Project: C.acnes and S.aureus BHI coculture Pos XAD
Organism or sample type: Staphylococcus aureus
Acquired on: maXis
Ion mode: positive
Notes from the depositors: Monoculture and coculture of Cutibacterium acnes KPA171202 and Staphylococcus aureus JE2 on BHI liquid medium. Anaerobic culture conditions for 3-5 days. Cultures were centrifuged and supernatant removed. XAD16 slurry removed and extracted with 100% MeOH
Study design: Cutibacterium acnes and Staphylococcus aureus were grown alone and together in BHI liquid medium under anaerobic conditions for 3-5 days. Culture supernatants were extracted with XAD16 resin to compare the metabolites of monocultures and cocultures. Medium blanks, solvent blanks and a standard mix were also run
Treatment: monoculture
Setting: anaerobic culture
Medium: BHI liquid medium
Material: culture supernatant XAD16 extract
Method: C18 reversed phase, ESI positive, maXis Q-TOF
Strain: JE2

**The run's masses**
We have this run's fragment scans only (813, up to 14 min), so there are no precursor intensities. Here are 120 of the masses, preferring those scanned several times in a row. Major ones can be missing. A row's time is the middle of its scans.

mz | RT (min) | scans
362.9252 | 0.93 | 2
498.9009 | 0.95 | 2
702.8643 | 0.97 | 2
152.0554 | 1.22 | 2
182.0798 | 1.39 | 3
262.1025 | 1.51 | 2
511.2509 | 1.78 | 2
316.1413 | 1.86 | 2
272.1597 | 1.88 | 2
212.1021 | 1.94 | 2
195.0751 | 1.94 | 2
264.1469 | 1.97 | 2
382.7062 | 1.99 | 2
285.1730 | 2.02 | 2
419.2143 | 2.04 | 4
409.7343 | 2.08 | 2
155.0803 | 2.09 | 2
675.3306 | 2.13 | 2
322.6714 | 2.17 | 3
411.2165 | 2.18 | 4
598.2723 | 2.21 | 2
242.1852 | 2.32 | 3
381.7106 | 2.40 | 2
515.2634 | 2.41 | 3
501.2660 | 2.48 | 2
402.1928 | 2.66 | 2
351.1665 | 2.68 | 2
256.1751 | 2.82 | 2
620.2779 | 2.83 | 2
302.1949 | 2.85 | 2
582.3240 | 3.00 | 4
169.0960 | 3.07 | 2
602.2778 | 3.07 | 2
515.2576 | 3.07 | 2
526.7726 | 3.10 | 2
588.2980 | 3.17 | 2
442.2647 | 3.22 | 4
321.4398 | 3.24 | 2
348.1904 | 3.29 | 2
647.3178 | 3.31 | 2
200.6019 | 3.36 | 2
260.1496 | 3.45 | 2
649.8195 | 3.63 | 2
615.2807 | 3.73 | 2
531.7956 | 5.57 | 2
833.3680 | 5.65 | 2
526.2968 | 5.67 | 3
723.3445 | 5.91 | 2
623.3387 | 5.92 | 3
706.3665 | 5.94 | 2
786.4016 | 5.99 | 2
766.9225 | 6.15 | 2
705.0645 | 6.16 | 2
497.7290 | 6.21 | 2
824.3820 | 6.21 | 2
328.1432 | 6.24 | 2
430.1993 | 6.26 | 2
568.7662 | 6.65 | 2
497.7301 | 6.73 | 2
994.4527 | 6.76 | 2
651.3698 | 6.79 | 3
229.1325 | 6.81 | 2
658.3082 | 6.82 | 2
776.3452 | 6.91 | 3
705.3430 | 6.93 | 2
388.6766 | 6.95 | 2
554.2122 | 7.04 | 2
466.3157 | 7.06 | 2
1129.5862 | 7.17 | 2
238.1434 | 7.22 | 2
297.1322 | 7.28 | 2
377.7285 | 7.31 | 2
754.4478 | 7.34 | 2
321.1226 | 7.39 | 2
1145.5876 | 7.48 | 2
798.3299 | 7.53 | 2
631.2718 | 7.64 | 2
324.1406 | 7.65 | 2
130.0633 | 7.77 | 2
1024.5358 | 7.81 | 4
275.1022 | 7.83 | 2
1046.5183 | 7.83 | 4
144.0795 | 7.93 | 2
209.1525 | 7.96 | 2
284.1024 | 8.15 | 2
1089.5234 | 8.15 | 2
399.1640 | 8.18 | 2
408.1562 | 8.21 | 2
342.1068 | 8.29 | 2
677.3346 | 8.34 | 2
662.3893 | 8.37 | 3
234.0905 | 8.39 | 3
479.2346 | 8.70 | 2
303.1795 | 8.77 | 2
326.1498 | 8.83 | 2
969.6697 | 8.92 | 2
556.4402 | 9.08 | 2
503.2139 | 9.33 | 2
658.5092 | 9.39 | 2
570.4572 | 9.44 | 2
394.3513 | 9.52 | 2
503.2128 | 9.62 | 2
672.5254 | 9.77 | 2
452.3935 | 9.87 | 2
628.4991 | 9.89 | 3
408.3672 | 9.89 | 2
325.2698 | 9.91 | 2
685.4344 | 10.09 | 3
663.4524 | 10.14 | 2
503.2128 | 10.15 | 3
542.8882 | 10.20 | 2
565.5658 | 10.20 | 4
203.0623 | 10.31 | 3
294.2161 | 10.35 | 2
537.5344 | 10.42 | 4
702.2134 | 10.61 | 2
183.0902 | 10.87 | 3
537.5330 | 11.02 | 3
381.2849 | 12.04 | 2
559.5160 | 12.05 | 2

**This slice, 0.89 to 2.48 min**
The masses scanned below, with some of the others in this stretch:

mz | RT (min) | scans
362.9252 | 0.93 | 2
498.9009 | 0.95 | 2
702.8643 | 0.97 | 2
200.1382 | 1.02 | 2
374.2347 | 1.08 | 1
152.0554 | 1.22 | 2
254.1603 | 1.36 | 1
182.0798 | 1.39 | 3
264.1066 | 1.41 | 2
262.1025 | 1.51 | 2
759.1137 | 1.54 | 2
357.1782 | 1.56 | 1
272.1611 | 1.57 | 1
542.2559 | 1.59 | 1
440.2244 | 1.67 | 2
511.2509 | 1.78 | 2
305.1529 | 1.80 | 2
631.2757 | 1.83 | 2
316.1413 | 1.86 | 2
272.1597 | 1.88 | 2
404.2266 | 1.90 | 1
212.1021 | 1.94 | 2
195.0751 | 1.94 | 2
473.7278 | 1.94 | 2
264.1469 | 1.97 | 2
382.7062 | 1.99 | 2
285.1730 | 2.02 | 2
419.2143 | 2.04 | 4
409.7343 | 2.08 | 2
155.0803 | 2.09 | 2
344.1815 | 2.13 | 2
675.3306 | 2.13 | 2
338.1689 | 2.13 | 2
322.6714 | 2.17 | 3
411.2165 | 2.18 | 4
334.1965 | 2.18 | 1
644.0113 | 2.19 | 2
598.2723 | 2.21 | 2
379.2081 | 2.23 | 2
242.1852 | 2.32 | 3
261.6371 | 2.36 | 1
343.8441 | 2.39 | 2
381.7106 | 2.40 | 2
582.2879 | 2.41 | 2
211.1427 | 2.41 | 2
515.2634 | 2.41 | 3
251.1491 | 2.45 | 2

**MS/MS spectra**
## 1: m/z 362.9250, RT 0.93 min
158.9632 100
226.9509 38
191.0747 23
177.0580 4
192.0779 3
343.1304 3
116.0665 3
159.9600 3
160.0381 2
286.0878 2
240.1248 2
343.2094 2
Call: Reads as salt cluster ion. Estimated probability 0.96.

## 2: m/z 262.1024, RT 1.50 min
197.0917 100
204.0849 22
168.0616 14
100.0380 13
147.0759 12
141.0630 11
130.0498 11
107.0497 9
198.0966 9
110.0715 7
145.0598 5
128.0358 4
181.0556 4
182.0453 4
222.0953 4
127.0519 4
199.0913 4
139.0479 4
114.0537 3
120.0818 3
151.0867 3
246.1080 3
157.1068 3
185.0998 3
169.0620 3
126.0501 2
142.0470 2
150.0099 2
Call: Likely formula C9H15N3O6 ([M+H]+, ion C9H16N3O6+).

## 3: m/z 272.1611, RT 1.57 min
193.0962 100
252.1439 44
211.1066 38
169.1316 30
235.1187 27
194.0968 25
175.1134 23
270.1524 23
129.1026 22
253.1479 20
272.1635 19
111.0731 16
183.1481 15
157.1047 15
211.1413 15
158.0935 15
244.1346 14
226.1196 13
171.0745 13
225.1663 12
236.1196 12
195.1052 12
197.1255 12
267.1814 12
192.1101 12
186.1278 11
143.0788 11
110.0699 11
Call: No confident match or formula.

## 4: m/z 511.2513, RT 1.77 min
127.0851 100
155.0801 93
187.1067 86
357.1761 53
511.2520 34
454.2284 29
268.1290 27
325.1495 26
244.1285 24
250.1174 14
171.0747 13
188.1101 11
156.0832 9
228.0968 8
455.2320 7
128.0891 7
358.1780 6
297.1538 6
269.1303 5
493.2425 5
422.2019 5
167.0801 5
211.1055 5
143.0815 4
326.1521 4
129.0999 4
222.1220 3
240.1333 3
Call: Tentatively CC(NC(=O)C1CCCN1C(=O)CNC(=O)C1CC(O)CN1C(=O)C1CCCN1C(=O)CN)C(=O)O or a related isomer (C22H34N6O8, [M+H]+). Estimated probability 0.57. Likely class: Polypeptides.
Peaks: 511.2520 = C22H35N6O8+ (precursor); 454.2284 = C20H32N5O7+ (loss of C2H3NO); 297.1538 = C13H21N4O4+; 228.0968 = C9H14N3O4+; 211.1055 = C10H15N2O3+; 187.1067 = C8H15N2O3+; 171.0747 = C7H11N2O3+; 167.0801 = C8H11N2O2+; 155.0801 = C7H11N2O2+; 127.0851 = C6H11N2O+

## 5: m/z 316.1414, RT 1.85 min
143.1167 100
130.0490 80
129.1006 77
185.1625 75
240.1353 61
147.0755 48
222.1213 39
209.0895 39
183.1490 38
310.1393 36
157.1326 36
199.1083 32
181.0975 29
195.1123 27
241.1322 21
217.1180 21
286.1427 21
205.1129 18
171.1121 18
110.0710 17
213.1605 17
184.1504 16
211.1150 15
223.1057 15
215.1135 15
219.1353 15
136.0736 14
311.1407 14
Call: Low-mass fragments fit 157.1326 C8H17N2O+, 130.0490 C5H8NO3+.

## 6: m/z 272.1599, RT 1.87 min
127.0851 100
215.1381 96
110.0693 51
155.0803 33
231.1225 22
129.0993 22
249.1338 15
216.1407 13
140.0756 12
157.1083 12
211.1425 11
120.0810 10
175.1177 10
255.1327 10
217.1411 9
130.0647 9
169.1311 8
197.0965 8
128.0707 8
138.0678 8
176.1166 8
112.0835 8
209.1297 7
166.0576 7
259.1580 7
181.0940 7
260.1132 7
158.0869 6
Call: Tentatively Gly-Pro-Val, CC(C)C(NC(=O)C1CCCN1C(=O)CN)C(=O)O or a related isomer (C12H21N3O4, [M+H]+). Estimated probability 0.60.
Peaks: 255.1327 = C12H19N2O4+ (loss of NH3); 215.1381 = C10H19N2O3+ (loss of C2H3NO); 211.1425 = C11H19N2O2+ (loss of CH3NO2); 176.1166 = C10H14N3+; 169.1311 = C9H17N2O+ (loss of C3H5NO3); 155.0803 = C7H11N2O2+ (loss of C5H11NO2); 130.0647 = C9H8N+; 127.0851 = C6H11N2O+ (loss of C6H11NO3); 110.0693 = C5H8N3+ (loss of C7H14O4)

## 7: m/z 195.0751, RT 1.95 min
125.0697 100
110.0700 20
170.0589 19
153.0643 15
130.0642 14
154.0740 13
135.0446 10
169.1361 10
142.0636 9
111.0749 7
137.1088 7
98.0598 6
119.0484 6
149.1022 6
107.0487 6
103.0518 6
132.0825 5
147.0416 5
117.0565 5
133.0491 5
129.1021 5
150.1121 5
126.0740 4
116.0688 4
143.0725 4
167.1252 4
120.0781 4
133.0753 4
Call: Likely formula C9H10N2O3 ([M+H]+, ion C9H11N2O3+). A better scan would help confirm this. Estimated probability 0.79.
Peaks: 153.0643 = C7H9N2O2+ (loss of C2H2O); 125.0697 = C6H9N2O+ (loss of C3H2O2); 119.0484 = C8H7O+ (loss of CH4N2O2); 107.0487 = C7H7O+ (loss of C2H4N2O2); 98.0598 = C5H8NO+ (loss of C4H3NO2)

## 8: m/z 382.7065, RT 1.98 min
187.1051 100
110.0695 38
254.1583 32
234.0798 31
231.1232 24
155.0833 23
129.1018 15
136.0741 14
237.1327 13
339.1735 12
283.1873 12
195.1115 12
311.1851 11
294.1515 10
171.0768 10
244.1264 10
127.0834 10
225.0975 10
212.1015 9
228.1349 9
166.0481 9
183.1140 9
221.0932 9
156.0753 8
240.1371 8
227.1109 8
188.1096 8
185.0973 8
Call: Low-mass fragments fit 129.1018 C6H13N2O+.

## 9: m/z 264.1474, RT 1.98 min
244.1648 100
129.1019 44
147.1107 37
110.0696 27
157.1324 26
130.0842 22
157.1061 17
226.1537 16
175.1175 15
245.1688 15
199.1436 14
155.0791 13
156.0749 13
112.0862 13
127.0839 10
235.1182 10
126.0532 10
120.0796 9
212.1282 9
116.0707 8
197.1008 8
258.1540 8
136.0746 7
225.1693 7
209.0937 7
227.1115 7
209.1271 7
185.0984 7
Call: Low-mass fragments fit 147.1107 C6H15N2O2+, 129.1019 C6H13N2O+, 120.0796 C8H10N+, 110.0696 C5H8N3+. Commonly read as 110.0696 (histidine immonium), though other structures fit.

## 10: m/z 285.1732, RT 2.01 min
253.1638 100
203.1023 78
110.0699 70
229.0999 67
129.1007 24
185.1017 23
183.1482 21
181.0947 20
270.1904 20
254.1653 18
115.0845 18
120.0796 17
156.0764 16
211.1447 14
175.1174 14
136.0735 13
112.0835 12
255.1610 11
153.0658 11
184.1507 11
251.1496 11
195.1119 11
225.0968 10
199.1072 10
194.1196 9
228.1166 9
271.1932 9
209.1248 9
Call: Losses from the precursor: CH2O to 255.1610. Low-mass fragments fit 120.0796 C8H10N+, 115.0845 C5H11N2O+. Commonly read as 120.0796 (phenylalanine immonium), though other structures fit.

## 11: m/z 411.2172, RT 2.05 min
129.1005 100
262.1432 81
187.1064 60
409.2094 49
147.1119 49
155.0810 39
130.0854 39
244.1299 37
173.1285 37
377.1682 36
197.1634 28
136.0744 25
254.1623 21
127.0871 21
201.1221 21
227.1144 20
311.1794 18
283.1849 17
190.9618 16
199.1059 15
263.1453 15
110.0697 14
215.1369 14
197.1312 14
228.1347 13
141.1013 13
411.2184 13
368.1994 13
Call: Low-mass fragments fit 110.0697 C5H8N3+.

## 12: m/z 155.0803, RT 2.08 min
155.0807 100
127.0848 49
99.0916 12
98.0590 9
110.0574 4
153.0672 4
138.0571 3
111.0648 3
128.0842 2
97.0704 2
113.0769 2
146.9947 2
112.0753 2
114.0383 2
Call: [M+H]+ of C7H10N2O2; probably Cyclo-prolylglycine, O=C1NCC(=O)N2CCCC12 or a near isomer. Estimated probability 0.87. Likely class: Carboxylic acids and derivatives.
Peaks: 155.0807 = C7H11N2O2+ (precursor); 127.0848 = C6H11N2O+ (loss of CO); 99.0916 = C5H11N2+ (loss of C2O2); 98.0590 = C5H8NO+ (loss of C2H3NO)

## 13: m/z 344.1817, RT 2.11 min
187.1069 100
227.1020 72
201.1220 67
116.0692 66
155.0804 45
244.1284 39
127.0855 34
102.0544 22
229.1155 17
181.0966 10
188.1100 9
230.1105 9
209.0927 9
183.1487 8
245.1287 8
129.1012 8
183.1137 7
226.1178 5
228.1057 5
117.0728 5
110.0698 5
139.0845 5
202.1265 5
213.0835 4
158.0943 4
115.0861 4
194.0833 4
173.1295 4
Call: Best ion formula, uncertain: C15H26N3O6+. Estimated probability 0.87.
Peaks: 230.1105 = C9H16N3O4+ (loss of C6H10O2); 229.1155 = C10H17N2O4+ (loss of C5H9NO2); 227.1020 = C10H15N2O4+ (loss of C5H11NO2); 213.0835 = C9H13N2O4+ (loss of C6H13NO2); 201.1220 = C9H17N2O3+ (loss of C6H9NO3); 187.1069 = C8H15N2O3+ (loss of C7H11NO3); 183.1487 = C10H19N2O+ (loss of C5H7NO5); 181.0966 = C9H13N2O2+ (loss of C6H13NO4); 158.0943 = C11H12N+; 155.0804 = C7H11N2O2+ (loss of C8H15NO4); 139.0845 = C7H11N2O+; 129.1012 = C6H13N2O+; 127.0855 = C6H11N2O+; 116.0692 = C5H10NO2+; 115.0861 = C5H11N2O+; 110.0698 = C5H8N3+; 102.0544 = C4H8NO2+

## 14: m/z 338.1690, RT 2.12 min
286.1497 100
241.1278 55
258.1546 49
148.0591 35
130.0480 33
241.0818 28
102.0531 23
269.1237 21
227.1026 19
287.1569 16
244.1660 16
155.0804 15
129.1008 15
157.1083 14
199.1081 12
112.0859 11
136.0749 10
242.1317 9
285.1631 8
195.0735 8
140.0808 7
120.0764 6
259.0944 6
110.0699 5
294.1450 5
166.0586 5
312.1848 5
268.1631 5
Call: Candidate ion formulas, none certain: C16H24N3O5+, score 0.08. Low-mass fragments fit 136.0749 C8H10NO+, 102.0531 C4H8NO2+.

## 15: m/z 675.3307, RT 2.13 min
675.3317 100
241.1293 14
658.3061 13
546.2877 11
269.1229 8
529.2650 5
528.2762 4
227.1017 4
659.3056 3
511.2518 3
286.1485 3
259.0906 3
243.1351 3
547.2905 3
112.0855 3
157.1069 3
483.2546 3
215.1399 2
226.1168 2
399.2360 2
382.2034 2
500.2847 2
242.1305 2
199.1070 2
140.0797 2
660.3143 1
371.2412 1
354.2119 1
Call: Losses from the precursor: C5H7NO3 to 546.2877.

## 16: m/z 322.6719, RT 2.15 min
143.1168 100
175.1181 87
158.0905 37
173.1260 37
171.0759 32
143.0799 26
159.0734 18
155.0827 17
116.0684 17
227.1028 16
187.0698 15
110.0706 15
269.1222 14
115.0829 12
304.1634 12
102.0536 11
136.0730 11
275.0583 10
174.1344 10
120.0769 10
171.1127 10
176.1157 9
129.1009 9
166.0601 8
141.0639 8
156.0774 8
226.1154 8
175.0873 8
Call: Low-mass fragments fit 116.0684 C5H10NO2+, 102.0536 C4H8NO2+.

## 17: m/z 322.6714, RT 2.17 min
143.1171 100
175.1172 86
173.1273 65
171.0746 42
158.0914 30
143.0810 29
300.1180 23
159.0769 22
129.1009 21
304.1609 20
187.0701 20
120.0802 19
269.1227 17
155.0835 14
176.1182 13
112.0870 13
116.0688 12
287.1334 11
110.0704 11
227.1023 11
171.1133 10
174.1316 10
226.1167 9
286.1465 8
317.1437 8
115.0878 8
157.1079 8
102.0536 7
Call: Low-mass fragments fit 120.0802 C8H10N+, 116.0688 C5H10NO2+, 102.0536 C4H8NO2+. Commonly read as 120.0802 (phenylalanine immonium), though other structures fit.

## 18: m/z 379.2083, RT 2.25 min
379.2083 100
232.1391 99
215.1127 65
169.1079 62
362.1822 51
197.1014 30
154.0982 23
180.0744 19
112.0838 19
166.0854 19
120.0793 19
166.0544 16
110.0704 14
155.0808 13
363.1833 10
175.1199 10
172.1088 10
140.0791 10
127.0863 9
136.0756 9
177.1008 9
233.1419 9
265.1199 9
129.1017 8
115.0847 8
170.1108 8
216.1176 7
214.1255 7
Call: [M+H]+ of C17H26N6O4; probably Arg-Gly-Phe, NC(N)=NCCCC(N)C(=O)NCC(=O)NC(Cc1ccccc1)C(=O)O or a near isomer. Estimated probability 0.72.
Peaks: 379.2083 = C17H27N6O4+ (precursor); 232.1391 = C8H18N5O3+ (loss of C9H9NO); 215.1127 = C8H15N4O3+ (loss of C9H12N2O); 197.1014 = C8H13N4O2+ (loss of C9H14N2O2); 180.0744 = C8H10N3O2+ (loss of C9H17N3O2); 177.1008 = C10H13N2O+; 166.0854 = C9H12NO2+; 155.0808 = C7H11N2O2+; 129.1017 = C6H13N2O+; 127.0863 = C6H11N2O+; 120.0793 = C8H10N+; 115.0847 = C5H11N2O+; 110.0704 = C5H8N3+

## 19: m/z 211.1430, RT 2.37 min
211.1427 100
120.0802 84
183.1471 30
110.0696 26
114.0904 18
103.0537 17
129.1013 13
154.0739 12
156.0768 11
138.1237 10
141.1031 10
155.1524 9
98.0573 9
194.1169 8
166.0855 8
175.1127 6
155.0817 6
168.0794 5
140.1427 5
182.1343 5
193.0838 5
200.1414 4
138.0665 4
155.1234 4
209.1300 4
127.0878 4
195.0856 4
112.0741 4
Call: Best ion formula, uncertain: C11H19N2O2+. Estimated probability 0.84.
Peaks: 211.1427 = C11H19N2O2+ (precursor); 194.1169 = C11H16NO2+ (loss of NH3); 183.1471 = C10H19N2O+ (loss of CO); 166.0855 = C9H12NO2+ (loss of C2H7N); 155.1524 = C9H19N2+ (loss of C2O2); 140.1427 = C9H18N+ (loss of C2HNO2); 129.1013 = C6H13N2O+ (loss of C5H6O); 120.0802 = C8H10N+ (loss of C3H9NO2); 114.0904 = C6H12NO+ (loss of C5H7NO); 103.0537 = C8H7+

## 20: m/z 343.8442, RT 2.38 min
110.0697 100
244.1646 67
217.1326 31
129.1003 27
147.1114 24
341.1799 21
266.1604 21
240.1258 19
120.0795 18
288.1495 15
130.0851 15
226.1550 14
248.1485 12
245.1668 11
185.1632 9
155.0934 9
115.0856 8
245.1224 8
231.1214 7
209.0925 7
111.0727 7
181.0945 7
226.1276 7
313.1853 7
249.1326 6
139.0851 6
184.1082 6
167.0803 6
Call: Low-mass fragments fit 120.0795 C8H10N+, 115.0856 C5H11N2O+, 110.0697 C5H8N3+. Commonly read as 120.0795 (phenylalanine immonium), 110.0697 (histidine immonium), though other structures fit.

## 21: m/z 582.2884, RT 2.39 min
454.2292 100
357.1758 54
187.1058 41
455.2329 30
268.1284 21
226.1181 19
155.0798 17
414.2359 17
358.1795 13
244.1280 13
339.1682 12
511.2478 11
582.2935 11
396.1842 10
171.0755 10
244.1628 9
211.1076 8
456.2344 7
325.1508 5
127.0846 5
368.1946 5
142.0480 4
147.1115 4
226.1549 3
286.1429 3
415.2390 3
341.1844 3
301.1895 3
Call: Likely formula C25H39N7O9 ([M+H]+, ion C25H40N7O9+). Estimated probability 0.76.
Peaks: 511.2478 = C22H35N6O8+ (loss of C3H5NO); 396.1842 = C17H26N5O6+ (loss of C8H14N2O3); 368.1946 = C21H26N3O3+; 339.1682 = C20H23N2O3+; 325.1508 = C19H21N2O3+; 244.1628 = C11H22N3O3+; 187.1058 = C8H15N2O3+; 171.0755 = C7H11N2O3+; 155.0798 = C7H11N2O2+; 142.0480 = C6H8NO3+; 127.0846 = C6H11N2O+
Ranked candidates for C25H39N7O9 [M+H]+: CC(N)C(=O)NCC(=O)N1CCCC1C(=O)N1CC(O)CC1C(=O)NCC(=O)N1CCCC1C(=O)NC(C)C(=O)O (in silico): 16%; not listed: 84%

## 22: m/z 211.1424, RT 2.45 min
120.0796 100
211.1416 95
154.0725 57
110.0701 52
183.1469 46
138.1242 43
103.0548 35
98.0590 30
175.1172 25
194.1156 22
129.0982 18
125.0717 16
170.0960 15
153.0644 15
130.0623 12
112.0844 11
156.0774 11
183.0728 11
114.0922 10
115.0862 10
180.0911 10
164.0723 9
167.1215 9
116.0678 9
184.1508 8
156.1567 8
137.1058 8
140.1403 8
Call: Best ion formula, uncertain: C11H19N2O2+. Estimated probability 0.68.
Peaks: 211.1416 = C11H19N2O2+ (precursor); 194.1156 = C11H16NO2+ (loss of NH3); 183.1469 = C10H19N2O+ (loss of CO); 154.0725 = C7H10N2O2+•; 153.0644 = C7H9N2O2+ (loss of C4H10); 137.1058 = C8H13N2+ (loss of C3H6O2); 120.0796 = C8H10N+ (loss of C3H9NO2); 115.0862 = C5H11N2O+ (loss of C6H8O); 98.0590 = C5H8NO+ (loss of C6H11NO)
Ranked candidates for C11H18N2O2 [M+H]+: Cyclo(proline-leucine), CC(C)CC1NC(=O)C2CCCN2C1=O: 26%; not listed: 74%

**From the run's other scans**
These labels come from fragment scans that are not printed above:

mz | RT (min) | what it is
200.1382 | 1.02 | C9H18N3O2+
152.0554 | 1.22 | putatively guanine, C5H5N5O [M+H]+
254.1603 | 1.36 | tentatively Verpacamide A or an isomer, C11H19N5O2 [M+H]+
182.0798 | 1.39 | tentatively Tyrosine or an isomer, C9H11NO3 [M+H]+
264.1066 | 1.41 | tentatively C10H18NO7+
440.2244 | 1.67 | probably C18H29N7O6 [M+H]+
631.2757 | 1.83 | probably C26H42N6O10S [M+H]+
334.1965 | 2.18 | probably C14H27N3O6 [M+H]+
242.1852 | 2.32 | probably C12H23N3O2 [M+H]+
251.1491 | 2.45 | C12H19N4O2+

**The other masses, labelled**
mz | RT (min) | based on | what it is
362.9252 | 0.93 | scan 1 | probably a salt cluster ion
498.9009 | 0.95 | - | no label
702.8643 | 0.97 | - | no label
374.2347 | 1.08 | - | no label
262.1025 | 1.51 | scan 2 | probably C9H15N3O6 [M+H]+
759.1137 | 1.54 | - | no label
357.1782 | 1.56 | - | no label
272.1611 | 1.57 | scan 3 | no label
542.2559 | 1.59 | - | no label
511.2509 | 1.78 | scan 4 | tentatively CC(NC(=O)C1CCCN1C(=O)CNC(=O)C1CC(O)CN1C(=O)C1CCCN1C(=O)CN)C(=O)O or an isomer, C22H34N6O8 [M+H]+
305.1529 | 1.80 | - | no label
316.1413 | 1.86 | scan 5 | no label
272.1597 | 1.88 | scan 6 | tentatively Gly-Pro-Val or an isomer, C12H21N3O4 [M+H]+
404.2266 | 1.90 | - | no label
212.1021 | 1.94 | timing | probably [M+NH4]+ of the molecule that gives 195.0751 (C9H10N2O3)
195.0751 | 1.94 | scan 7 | probably C9H10N2O3 [M+H]+
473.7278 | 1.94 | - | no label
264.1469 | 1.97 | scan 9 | no label
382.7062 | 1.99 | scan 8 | no label
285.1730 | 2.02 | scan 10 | no label
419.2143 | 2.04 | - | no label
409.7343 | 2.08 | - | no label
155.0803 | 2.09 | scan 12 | likely Cyclo-prolylglycine or an isomer, C7H10N2O2 [M+H]+
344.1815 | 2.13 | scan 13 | tentatively C15H26N3O6+
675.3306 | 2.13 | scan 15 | no label
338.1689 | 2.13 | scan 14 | no label
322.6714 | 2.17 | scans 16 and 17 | no label
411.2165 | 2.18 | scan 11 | no label
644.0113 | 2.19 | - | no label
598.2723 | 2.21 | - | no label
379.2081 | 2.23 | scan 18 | likely Arg-Gly-Phe or an isomer, C17H26N6O4 [M+H]+
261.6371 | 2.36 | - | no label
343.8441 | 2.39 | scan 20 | no label
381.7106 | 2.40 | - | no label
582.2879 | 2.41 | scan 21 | probably C25H39N7O9 [M+H]+
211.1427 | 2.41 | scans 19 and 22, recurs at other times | tentatively C11H19N2O2+ (perhaps background, or a peak's tail)
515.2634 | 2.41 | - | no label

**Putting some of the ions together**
- At 1.94 min, 2 masses probably come from one molecule, C9H10N2O3: 195.0751 [M+H]+ and 212.1021 [M+NH4]+.